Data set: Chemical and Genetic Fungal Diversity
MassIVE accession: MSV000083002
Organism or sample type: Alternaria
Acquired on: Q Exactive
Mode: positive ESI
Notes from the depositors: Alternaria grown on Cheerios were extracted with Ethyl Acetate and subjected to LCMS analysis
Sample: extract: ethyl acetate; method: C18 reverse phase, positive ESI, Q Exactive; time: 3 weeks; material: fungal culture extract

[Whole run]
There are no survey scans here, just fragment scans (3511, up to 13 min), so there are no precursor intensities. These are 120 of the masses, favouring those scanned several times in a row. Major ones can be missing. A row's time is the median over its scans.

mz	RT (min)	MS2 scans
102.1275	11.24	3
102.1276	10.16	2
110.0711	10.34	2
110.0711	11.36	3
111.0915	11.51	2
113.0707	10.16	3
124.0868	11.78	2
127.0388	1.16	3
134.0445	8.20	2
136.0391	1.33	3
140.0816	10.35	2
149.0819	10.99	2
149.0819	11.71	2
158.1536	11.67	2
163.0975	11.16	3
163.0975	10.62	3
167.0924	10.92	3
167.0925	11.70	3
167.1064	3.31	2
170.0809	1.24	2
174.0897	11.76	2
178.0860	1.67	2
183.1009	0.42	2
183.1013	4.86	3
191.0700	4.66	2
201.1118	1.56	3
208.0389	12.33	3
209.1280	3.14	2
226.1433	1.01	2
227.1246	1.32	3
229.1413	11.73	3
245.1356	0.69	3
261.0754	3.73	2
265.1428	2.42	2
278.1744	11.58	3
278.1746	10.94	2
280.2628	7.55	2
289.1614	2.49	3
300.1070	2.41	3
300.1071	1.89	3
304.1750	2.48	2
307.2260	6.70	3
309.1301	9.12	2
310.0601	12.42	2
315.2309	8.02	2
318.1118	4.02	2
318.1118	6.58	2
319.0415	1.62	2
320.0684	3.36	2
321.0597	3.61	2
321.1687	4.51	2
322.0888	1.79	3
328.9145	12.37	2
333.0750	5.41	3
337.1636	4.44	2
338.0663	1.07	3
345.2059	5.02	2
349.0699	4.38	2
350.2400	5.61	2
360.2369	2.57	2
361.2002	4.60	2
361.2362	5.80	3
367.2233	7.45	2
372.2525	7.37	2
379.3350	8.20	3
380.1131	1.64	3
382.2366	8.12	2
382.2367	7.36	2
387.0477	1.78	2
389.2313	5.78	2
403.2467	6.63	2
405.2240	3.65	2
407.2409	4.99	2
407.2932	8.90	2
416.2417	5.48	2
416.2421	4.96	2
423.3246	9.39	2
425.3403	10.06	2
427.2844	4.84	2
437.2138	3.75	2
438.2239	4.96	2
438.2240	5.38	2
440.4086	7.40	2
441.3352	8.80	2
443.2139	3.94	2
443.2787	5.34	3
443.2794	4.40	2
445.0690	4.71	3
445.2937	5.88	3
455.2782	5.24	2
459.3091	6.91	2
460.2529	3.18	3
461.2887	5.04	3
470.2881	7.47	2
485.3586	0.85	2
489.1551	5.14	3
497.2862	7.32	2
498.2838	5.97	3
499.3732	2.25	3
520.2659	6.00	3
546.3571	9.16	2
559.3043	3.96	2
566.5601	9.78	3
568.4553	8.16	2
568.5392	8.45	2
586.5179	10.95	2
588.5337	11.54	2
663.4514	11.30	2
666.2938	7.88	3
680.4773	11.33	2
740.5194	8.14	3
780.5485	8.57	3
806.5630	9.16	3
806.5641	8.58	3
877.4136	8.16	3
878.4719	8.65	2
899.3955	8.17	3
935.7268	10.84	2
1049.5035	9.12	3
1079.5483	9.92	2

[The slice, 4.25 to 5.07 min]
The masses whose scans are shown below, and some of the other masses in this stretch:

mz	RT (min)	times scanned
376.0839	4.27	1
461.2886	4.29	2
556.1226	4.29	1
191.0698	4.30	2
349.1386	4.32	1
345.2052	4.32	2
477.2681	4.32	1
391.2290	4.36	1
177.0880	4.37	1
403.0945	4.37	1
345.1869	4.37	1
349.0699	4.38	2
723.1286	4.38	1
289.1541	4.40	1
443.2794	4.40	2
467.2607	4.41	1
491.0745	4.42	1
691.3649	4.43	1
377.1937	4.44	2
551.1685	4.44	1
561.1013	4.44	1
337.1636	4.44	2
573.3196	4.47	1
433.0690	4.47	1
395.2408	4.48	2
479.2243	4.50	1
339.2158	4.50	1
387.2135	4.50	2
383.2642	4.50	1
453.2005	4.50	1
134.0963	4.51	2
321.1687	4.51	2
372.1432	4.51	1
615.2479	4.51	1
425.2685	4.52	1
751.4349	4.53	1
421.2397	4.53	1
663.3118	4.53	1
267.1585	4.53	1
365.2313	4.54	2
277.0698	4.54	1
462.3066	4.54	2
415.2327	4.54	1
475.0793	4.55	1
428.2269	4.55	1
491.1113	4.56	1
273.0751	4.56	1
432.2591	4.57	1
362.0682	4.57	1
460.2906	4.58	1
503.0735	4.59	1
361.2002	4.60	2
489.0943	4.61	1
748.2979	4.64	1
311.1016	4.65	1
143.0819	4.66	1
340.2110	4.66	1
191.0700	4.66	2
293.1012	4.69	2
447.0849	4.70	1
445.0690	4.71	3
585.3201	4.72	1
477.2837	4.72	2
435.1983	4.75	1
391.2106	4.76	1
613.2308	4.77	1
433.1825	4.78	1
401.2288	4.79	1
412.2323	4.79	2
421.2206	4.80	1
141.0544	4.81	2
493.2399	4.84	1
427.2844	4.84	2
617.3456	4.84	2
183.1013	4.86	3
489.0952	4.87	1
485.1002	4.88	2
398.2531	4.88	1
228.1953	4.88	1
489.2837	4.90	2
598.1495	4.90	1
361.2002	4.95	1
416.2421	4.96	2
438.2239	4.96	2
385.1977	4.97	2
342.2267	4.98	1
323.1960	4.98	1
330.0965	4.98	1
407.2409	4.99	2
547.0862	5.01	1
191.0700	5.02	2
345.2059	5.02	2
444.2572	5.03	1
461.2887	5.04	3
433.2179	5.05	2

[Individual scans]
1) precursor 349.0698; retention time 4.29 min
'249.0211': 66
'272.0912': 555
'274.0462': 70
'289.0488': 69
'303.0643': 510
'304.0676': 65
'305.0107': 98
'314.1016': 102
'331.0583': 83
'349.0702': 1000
Ion C20H13O6+, likely [M+H]+ of C20H12O6; structure open.

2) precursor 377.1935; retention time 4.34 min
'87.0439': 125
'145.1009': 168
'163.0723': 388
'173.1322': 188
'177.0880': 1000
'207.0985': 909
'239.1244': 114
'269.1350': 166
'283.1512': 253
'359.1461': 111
Best ion formula, uncertain: C21H29O6+. This scan alone may not settle the call. Some main peaks are unassigned, so the spectrum may be mixed.

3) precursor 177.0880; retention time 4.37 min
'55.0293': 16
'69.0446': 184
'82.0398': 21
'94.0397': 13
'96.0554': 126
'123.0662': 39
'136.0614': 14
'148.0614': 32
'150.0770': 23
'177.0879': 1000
Ion C7H9N6+, likely [M+H]+ of C7H8N6; structure open.
Peak formulas, by exact mass:
  m/z 55.0293 C2H3N2+ loss of C5H6N4
  m/z 69.0446 C3H5N2+ loss of C4H4N4
  m/z 82.0398 C3H4N3+ loss of C4H5N3
  m/z 94.0397 C4H4N3+ loss of C3H5N3
  m/z 96.0554 C4H6N3+ loss of C3H3N3
  m/z 123.0662 C5H7N4+ loss of C2H2N2
  m/z 136.0614 C5H6N5+ loss of C2H3N
  m/z 148.0614 C6H6N5+ loss of CH3N
  m/z 150.0770 C6H8N5+ loss of HCN
  m/z 177.0879 C7H9N6+ precursor

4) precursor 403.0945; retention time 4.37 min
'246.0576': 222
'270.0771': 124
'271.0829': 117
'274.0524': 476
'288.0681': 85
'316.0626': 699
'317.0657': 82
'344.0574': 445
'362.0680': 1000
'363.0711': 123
Probably not a sample metabolite as such: iron adduct ion, FeC18H23N2O5+.

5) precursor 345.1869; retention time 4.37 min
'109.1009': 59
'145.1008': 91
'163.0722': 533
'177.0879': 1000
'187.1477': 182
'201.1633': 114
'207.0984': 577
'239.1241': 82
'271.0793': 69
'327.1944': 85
Best ion formula, uncertain: C13H25N6O5+. Another ion of the same compound would help confirm this.
Peak formulas, by exact mass:
  m/z 109.1009 C8H13+
  m/z 163.0722 C6H7N6+
  m/z 177.0879 C7H9N6+
  m/z 239.1241 C9H15N6O2+ loss of C4H10O3

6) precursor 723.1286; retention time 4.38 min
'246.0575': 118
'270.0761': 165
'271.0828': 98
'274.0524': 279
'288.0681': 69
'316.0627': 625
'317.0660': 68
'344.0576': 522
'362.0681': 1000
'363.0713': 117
Possibly a dimer of the ion at 362.0681. Formula candidates: C33H27N2O17+ 0.09.

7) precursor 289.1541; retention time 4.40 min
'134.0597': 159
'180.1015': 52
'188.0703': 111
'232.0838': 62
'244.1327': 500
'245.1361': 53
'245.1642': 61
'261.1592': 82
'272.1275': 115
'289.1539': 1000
Ion C16H21N2O3+, likely [M+H]+ of C16H20N2O3; structure open.
Peak formulas, by exact mass:
  m/z 134.0597 C8H8NO+ loss of C8H13NO2
  m/z 180.1015 C10H14NO2+ loss of C6H7NO
  m/z 188.0703 C11H10NO2+ loss of C5H11NO
  m/z 232.0838 C12H12N2O3+•
  m/z 244.1327 C15H18NO2+ loss of CH3NO
  m/z 245.1642 C15H21N2O+ loss of CO2
  m/z 261.1592 C15H21N2O2+ loss of CO
  m/z 272.1275 C16H18NO3+ loss of NH3
  m/z 289.1539 C16H21N2O3+ precursor

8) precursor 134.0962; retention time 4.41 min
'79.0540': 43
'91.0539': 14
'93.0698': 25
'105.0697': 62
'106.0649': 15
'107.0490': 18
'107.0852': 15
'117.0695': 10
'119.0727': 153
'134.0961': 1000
The ion is C9H12N+. Possibly formed in the source.
Peak formulas, by exact mass:
  m/z 79.0540 C6H7+ loss of C3H5N
  m/z 91.0539 C7H7+ loss of C2H5N
  m/z 93.0698 C7H9+ loss of C2H3N
  m/z 105.0697 C8H9+ loss of CH3N
  m/z 106.0649 C7H8N+ loss of C2H4
  m/z 107.0852 C8H11+ loss of HCN
  m/z 117.0695 C9H9+ loss of NH3
  m/z 119.0727 C8H9N+•
  m/z 134.0961 C9H12N+ precursor

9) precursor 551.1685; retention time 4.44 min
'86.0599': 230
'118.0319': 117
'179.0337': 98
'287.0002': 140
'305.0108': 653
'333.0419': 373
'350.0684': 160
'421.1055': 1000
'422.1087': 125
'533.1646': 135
Formula candidates: C25H31N2O10S+ 0.14. Small ions: 86.0599 C4H8NO+.

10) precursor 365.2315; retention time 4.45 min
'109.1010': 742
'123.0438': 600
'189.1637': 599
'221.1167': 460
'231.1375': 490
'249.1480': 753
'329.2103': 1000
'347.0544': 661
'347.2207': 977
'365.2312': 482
The ion is C21H33O5+. Likely class: Prenol lipids.
Peak formulas, by exact mass:
  m/z 109.1010 C8H13+
  m/z 123.0438 C7H7O2+
  m/z 189.1637 C14H21+ loss of C7H12O5
  m/z 221.1167 C13H17O3+ loss of C8H16O2
  m/z 231.1375 C15H19O2+ loss of C6H14O3
  m/z 249.1480 C15H21O3+ loss of C6H12O2
  m/z 329.2103 C21H29O3+ loss of 2 H2O
  m/z 347.2207 C21H31O4+ loss of H2O
  m/z 365.2312 C21H33O5+ precursor

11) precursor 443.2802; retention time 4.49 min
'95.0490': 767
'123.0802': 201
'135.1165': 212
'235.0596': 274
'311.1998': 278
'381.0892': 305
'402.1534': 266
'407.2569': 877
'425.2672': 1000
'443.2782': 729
The ion is C27H39O5+.
Peak formulas, by exact mass:
  m/z 95.0490 C6H7O+
  m/z 123.0802 C8H11O+
  m/z 135.1165 C10H15+
  m/z 235.0596 C12H11O5+
  m/z 311.1998 C21H27O2+ loss of C6H12O3
  m/z 407.2569 C27H35O3+ loss of 2 H2O
  m/z 425.2672 C27H37O4+ loss of H2O
  m/z 443.2782 C27H39O5+ precursor

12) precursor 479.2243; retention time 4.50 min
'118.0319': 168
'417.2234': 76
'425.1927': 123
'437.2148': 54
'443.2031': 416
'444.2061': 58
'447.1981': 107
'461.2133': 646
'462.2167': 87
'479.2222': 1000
Ion C23H36NaO9+, likely [M+Na]+ of C23H36O9; structure open.
Peak formulas, by exact mass:
  m/z 417.2234 C22H34NaO6+ loss of CH2O3
  m/z 437.2148 C21H34NaO8+ loss of C2H2O
  m/z 447.1981 C22H32NaO8+ loss of CH4O
  m/z 461.2133 C23H34NaO8+ loss of H2O
  m/z 479.2222 C23H36NaO9+ precursor

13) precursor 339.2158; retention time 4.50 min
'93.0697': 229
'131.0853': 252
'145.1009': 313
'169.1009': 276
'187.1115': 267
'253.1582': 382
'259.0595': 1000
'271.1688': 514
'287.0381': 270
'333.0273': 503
Ion C19H31O5+, likely [M+H]+ of C19H30O5; structure open.
Peak formulas, by exact mass:
  m/z 93.0697 C7H9+
  m/z 131.0853 C10H11+
  m/z 145.1009 C11H13+ loss of C8H18O5
  m/z 169.1009 C13H13+
  m/z 253.1582 C18H21O+
  m/z 271.1688 C18H23O2+

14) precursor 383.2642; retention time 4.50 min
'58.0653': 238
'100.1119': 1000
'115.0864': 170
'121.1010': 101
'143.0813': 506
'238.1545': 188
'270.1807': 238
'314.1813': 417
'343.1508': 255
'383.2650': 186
Ion C19H35N4O4+, likely [M+H]+ of C19H34N4O4; structure open.
Peak formulas, by exact mass:
  m/z 58.0653 C3H8N+
  m/z 100.1119 C6H14N+
  m/z 115.0864 C5H11N2O+
  m/z 121.1010 C9H13+
  m/z 143.0813 C6H11N2O2+
  m/z 238.1545 C12H20N3O2+ loss of C7H15NO2
  m/z 270.1807 C13H24N3O3+ loss of C6H11NO
  m/z 383.2650 C19H35N4O4+ precursor

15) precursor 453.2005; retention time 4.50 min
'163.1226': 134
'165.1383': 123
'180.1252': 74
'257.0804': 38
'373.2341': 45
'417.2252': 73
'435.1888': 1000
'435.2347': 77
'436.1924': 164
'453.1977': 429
Best ion formula, uncertain: C25H29N2O6+. This scan alone may not settle the call.

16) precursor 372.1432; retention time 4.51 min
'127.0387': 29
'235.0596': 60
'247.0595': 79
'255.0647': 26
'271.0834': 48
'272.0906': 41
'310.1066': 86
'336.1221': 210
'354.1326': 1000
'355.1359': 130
Ion C20H22NO6+, likely [M+H]+ of C20H21NO6; structure open.
Peak formulas, by exact mass:
  m/z 235.0596 C12H11O5+ loss of C8H11NO
  m/z 247.0595 C13H11O5+ loss of C7H11NO
  m/z 272.0906 C15H14NO4+ loss of C5H8O2
  m/z 310.1066 C18H16NO4+ loss of C2H6O2
  m/z 336.1221 C20H18NO4+ loss of 2 H2O
  m/z 354.1326 C20H20NO5+ loss of H2O

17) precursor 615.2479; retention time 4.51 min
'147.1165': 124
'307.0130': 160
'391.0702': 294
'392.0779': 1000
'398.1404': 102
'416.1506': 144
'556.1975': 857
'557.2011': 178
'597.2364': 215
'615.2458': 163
Level 4: C33H37F3N2O4S | [M+H]+.
Peak formulas, by exact mass:
  m/z 147.1165 C11H15+
  m/z 391.0702 C19H14F3N2O2S+
  m/z 392.0779 C22H14F2N2OS+•
  m/z 398.1404 C22H24NO4S+
  m/z 416.1506 C20H25F3NO3S+ loss of C13H13NO
  m/z 556.1975 C30H31F3N2O3S+•
  m/z 597.2364 C33H36F3N2O3S+ loss of H2O
  m/z 615.2458 C33H38F3N2O4S+ precursor

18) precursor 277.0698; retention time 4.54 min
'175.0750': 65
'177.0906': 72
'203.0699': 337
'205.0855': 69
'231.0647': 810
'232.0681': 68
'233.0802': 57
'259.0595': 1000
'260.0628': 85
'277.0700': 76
Ion C14H13O6+, likely [M+H]+ of C14H12O6; structure open.
Peak formulas, by exact mass:
  m/z 175.0750 C11H11O2+ loss of C3H2O4
  m/z 177.0906 C11H13O2+ loss of C3O4
  m/z 203.0699 C12H11O3+ loss of C2H2O3
  m/z 205.0855 C12H13O3+ loss of C2O3
  m/z 231.0647 C13H11O4+ loss of CH2O2
  m/z 233.0802 C13H13O4+ loss of CO2
  m/z 259.0595 C14H11O5+ loss of H2O
  m/z 277.0700 C14H13O6+ precursor

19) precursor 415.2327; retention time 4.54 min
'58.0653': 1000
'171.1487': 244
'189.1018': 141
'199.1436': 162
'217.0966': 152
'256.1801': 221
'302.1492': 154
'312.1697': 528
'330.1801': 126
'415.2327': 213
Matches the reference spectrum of Tentoxin. Formula C22H30N4O4, ion [M+H]+, structure CC(C)CC1NC(=O)C(C)N(C)C(=O)CNC(=O)C(=Cc2ccccc2)N(C)C1=O. Regioisomers cannot be ruled out by MS2.
Peak formulas, by exact mass:
  m/z 58.0653 C3H8N+
  m/z 171.1487 C9H19N2O+
  m/z 189.1018 C11H13N2O+
  m/z 199.1436 C10H19N2O2+
  m/z 217.0966 C12H13N2O2+ loss of C10H18N2O2
  m/z 256.1801 C16H22N3+ loss of C6H9NO4
  m/z 302.1492 C16H20N3O3+ loss of C6H11NO
  m/z 312.1697 C18H22N3O2+ loss of C4H9NO2
  m/z 330.1801 C18H24N3O3+ loss of C4H7NO
  m/z 415.2327 C22H31N4O4+ precursor

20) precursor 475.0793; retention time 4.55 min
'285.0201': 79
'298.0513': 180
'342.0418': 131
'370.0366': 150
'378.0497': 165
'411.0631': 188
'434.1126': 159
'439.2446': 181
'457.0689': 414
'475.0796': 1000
Losses from the precursor: H2O to 457.0689, CH2O2 + H2O to 411.0631.

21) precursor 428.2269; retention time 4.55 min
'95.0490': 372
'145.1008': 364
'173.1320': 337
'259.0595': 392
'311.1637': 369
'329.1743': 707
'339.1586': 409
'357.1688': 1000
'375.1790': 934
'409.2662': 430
The ion is C21H34NO8+.
Peak formulas, by exact mass:
  m/z 95.0490 C6H7O+
  m/z 145.1008 C11H13+
  m/z 173.1320 C13H17+
  m/z 311.1637 C20H23O3+
  m/z 329.1743 C20H25O4+
  m/z 339.1586 C21H23O4+
  m/z 357.1688 C21H25O5+
  m/z 375.1790 C21H27O6+ loss of 2 H2O + NH3

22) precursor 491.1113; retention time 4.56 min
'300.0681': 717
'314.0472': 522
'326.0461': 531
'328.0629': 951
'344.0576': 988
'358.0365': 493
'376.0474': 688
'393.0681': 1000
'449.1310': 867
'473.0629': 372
Probably not a sample metabolite as such: iron adduct ion, FeC15H33NO11S+. This scan alone may not settle the call.

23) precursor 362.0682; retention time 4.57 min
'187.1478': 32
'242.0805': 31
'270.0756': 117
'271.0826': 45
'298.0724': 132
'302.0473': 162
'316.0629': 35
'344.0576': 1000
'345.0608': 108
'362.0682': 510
Ion C17H16NO6S+, likely [M+H]+ of C17H15NO6S; structure open.
Peak formulas, by exact mass:
  m/z 270.0756 C15H12NO4+ loss of C2H4O2S
  m/z 302.0473 C15H12NO4S+ loss of C2H4O2
  m/z 344.0576 C17H14NO5S+ loss of H2O
  m/z 362.0682 C17H16NO6S+ precursor

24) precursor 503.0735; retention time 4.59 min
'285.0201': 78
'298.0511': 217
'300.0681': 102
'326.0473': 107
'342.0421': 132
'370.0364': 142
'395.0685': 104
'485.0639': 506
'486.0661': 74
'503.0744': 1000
Losses from the precursor: H2O to 485.0639.

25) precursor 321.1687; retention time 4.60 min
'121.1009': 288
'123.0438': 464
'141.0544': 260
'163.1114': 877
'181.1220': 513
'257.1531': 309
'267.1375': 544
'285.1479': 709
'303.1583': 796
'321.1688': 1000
The ion is C18H25O5+.
Peak formulas, by exact mass:
  m/z 121.1009 C9H13+
  m/z 123.0438 C7H7O2+ loss of C11H18O3
  m/z 141.0544 C7H9O3+ loss of C11H16O2
  m/z 163.1114 C11H15O+ loss of C7H10O4
  m/z 181.1220 C11H17O2+ loss of C7H8O3
  m/z 257.1531 C17H21O2+ loss of CH2O2 + H2O
  m/z 267.1375 C18H19O2+ loss of 3 H2O
  m/z 285.1479 C18H21O3+ loss of 2 H2O
  m/z 303.1583 C18H23O4+ loss of H2O
  m/z 321.1688 C18H25O5+ precursor

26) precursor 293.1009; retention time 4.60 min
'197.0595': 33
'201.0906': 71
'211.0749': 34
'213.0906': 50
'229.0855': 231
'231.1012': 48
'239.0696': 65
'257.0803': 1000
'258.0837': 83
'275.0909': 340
Tentative: Altenuene (C15H16O6, [M+H]+), COc1cc(O)c2c(c1)C1=CC(O)C(O)CC1(C)OC2=O, or a close isomer.
Peak formulas, by exact mass:
  m/z 197.0595 C13H9O2+
  m/z 201.0906 C13H13O2+ loss of C2H4O4
  m/z 211.0749 C14H11O2+
  m/z 213.0906 C14H13O2+ loss of CH4O4
  m/z 229.0855 C14H13O3+ loss of CH2O2 + H2O
  m/z 231.1012 C14H15O3+ loss of CH2O3
  m/z 239.0696 C15H11O3+ loss of 3 H2O
  m/z 257.0803 C15H13O4+ loss of 2 H2O
  m/z 275.0909 C15H15O5+ loss of H2O

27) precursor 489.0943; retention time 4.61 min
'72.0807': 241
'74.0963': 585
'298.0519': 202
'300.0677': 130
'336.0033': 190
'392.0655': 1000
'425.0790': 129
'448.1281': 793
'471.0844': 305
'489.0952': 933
Losses from the precursor: H2O to 471.0844, CH2O2 + H2O to 425.0790. Small ions: 74.0963 C4H12N+, 72.0807 C4H10N+.

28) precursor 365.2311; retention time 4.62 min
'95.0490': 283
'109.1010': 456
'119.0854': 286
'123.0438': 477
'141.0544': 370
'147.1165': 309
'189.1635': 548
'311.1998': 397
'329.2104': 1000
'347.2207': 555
The ion is C21H33O5+.
Peak formulas, by exact mass:
  m/z 95.0490 C6H7O+
  m/z 109.1010 C8H13+
  m/z 119.0854 C9H11+
  m/z 123.0438 C7H7O2+
  m/z 141.0544 C7H9O3+
  m/z 147.1165 C11H15+
  m/z 189.1635 C14H21+ loss of C7H12O5
  m/z 311.1998 C21H27O2+ loss of 3 H2O
  m/z 329.2104 C21H29O3+ loss of 2 H2O
  m/z 347.2207 C21H31O4+ loss of H2O

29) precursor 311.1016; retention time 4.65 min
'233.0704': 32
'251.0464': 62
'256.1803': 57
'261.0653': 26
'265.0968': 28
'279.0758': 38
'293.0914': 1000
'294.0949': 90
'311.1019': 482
Ion C17H15N2O4+, likely [M+H]+ of C17H14N2O4; structure open.
Ranked candidates for C17H14N2O4 [M+H]+:
  0.41 COc1cc(C=Cc2nc3c(C(=O)O)cccc3[nH]2)ccc1O
  0.59 other
Peak formulas, by exact mass:
  m/z 293.0914 C17H13N2O3+ loss of H2O
  m/z 311.1019 C17H15N2O4+ precursor

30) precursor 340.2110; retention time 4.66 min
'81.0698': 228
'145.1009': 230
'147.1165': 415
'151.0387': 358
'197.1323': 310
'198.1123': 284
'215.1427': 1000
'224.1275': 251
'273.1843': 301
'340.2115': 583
The ion is C18H30NO5+.
Peak formulas, by exact mass:
  m/z 81.0698 C6H9+
  m/z 145.1009 C11H13+ loss of C7H17NO5
  m/z 147.1165 C11H15+ loss of C7H15NO5
  m/z 151.0387 C8H7O3+ loss of C10H23NO2
  m/z 197.1323 C15H17+
  m/z 198.1123 C10H16NO3+ loss of C8H14O2
  m/z 215.1427 C15H19O+
  m/z 224.1275 C12H18NO3+ loss of C6H12O2
  m/z 340.2115 C18H30NO5+ precursor

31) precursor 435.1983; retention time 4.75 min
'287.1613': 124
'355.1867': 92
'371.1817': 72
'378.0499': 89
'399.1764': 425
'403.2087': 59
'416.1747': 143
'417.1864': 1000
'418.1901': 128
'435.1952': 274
Ion C21H32NaO8+, likely [M+Na]+ of C21H32O8; structure open.
Peak formulas, by exact mass:
  m/z 287.1613 C16H24NaO3+ loss of C5H8O5
  m/z 355.1867 C20H28NaO4+ loss of CH4O4
  m/z 371.1817 C20H28NaO5+ loss of CH2O2 + H2O
  m/z 417.1864 C21H30NaO7+ loss of H2O
  m/z 435.1952 C21H32NaO8+ precursor

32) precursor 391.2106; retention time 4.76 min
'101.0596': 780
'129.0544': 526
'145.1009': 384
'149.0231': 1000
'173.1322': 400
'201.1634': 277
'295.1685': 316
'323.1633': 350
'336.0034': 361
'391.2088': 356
The ion is C22H31O6+.
Peak formulas, by exact mass:
  m/z 101.0596 C5H9O2+
  m/z 129.0544 C6H9O3+
  m/z 145.1009 C11H13+
  m/z 149.0231 C8H5O3+
  m/z 173.1322 C13H17+
  m/z 201.1634 C15H21+ loss of C7H10O6
  m/z 295.1685 C20H23O2+
  m/z 323.1633 C21H23O3+
  m/z 391.2088 C22H31O6+ precursor

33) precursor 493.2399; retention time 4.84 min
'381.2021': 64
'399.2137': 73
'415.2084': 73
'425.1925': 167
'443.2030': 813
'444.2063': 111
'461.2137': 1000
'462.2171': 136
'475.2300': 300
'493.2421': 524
Ion C24H38NaO9+, likely [M+Na]+ of C24H38O9; structure open.
Peak formulas, by exact mass:
  m/z 399.2137 C22H32NaO5+ loss of C2H6O4
  m/z 415.2084 C22H32NaO6+ loss of C2H6O3
  m/z 461.2137 C23H34NaO8+ loss of CH4O
  m/z 475.2300 C24H36NaO8+ loss of H2O
  m/z 493.2421 C24H38NaO9+ precursor

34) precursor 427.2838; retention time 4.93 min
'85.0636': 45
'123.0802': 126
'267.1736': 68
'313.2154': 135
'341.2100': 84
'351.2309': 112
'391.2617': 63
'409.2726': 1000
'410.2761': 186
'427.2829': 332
The ion is C27H39O4+.
Peak formulas, by exact mass:
  m/z 123.0802 C8H11O+
  m/z 267.1736 C19H23O+ loss of C8H16O3
  m/z 313.2154 C21H29O2+ loss of C6H10O2
  m/z 341.2100 C22H29O3+ loss of C5H10O
  m/z 351.2309 C24H31O2+ loss of C3H8O2
  m/z 391.2617 C27H35O2+ loss of 2 H2O
  m/z 409.2726 C27H37O3+ loss of H2O
  m/z 427.2829 C27H39O4+ precursor

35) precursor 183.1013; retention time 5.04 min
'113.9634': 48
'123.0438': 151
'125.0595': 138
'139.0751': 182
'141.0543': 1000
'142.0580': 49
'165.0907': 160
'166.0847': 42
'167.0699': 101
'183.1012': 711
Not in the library, but it fragments like 2-Methyl-5-(prop-1-en-2-yl)cyclohex-3-enone (C=C(C)C1C=CC(C)C(=O)C1) offset by +31.9898 = +O2. So [M+H]+ of C10H14O3. The link is tentative.
Peak formulas, by exact mass:
  m/z 123.0438 C7H7O2+ loss of C3H8O
  m/z 125.0595 C7H9O2+ loss of C3H6O
  m/z 139.0751 C8H11O2+ loss of C2H4O
  m/z 141.0543 C7H9O3+ loss of C3H6
  m/z 165.0907 C10H13O2+ loss of H2O
  m/z 183.1012 C10H15O3+ precursor

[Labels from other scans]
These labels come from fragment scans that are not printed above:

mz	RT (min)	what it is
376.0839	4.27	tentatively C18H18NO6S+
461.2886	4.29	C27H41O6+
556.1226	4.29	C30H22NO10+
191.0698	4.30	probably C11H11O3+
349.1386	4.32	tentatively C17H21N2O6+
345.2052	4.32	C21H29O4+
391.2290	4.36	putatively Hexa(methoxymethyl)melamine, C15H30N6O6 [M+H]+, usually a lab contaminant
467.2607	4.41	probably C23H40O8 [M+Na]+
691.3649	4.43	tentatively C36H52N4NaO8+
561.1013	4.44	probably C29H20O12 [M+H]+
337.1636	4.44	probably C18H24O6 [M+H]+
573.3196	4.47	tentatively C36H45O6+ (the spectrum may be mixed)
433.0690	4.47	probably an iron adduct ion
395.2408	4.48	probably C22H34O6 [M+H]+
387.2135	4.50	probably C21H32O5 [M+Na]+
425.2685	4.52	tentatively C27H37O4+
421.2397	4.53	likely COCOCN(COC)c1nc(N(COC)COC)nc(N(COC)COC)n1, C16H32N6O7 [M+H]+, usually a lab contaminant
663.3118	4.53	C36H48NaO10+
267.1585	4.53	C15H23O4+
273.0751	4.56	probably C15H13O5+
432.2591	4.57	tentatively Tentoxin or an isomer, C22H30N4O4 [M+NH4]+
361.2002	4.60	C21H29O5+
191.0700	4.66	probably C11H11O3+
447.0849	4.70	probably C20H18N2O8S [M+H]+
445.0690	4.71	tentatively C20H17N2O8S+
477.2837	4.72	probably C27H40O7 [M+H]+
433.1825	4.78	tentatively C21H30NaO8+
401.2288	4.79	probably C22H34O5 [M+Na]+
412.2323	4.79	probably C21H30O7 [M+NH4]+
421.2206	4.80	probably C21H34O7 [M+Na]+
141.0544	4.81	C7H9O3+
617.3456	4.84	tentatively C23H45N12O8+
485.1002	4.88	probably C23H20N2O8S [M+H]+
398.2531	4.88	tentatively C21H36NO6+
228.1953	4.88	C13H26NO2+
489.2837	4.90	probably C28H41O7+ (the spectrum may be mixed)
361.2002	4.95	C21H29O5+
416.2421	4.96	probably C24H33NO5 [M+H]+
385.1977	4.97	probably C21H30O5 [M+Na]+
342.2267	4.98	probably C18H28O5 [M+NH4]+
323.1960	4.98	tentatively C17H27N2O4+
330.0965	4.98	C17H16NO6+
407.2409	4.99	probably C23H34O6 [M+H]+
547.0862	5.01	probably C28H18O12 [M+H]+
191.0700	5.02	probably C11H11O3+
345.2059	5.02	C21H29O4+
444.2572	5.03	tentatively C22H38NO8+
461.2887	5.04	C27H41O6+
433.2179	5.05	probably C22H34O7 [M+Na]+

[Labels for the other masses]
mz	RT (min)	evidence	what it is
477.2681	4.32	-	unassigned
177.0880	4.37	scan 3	probably C7H8N6 [M+H]+
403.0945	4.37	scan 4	probably an iron adduct ion
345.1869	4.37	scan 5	tentatively C13H25N6O5+
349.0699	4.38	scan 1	probably C20H12O6 [M+H]+
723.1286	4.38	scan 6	unassigned
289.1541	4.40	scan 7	probably C16H20N2O3 [M+H]+
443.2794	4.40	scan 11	C27H39O5+
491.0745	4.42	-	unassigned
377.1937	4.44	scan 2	tentatively C21H29O6+ (the spectrum may be mixed)
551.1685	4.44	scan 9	unassigned
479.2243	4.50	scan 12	probably C23H36O9 [M+Na]+
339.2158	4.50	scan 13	probably C19H30O5 [M+H]+
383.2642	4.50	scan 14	probably C19H34N4O4 [M+H]+
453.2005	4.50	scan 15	tentatively C25H29N2O6+
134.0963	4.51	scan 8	C9H12N+
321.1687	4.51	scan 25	C18H25O5+
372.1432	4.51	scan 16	probably C20H21NO6 [M+H]+
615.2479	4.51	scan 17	probably C33H37F3N2O4S [M+H]+
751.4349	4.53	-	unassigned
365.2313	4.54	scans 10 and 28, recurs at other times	C21H33O5+ (perhaps background, or a peak's tail)
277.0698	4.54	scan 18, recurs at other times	probably C14H12O6 [M+H]+ (perhaps background, or a peak's tail)
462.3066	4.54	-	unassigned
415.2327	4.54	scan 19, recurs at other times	putatively Tentoxin or an isomer, C22H30N4O4 [M+H]+ (perhaps background, or a peak's tail)
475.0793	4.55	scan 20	unassigned
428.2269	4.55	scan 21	C21H34NO8+
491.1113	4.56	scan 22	probably an iron adduct ion
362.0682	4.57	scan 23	probably C17H15NO6S [M+H]+
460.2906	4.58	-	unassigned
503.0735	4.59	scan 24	unassigned
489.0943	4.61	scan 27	unassigned
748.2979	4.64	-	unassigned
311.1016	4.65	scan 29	probably C17H14N2O4 [M+H]+
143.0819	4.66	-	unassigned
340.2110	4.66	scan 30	C18H30NO5+
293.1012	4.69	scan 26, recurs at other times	tentatively Altenuene or an isomer, C15H16O6 [M+H]+ (perhaps background, or a peak's tail)
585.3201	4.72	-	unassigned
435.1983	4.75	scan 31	probably C21H32O8 [M+Na]+
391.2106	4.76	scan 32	C22H31O6+
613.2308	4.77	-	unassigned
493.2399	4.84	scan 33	probably C24H38O9 [M+Na]+
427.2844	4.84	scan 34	C27H39O4+
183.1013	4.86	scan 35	probably C10H14O3 [M+H]+
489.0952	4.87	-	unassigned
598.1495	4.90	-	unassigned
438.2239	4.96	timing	probably [M+Na]+ of the molecule that gives 416.2421 (C24H33NO5)

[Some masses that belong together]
- At 4.96 min, 2 masses probably come from one molecule, C24H33NO5: 416.2421 [M+H]+ and 438.2239 [M+Na]+.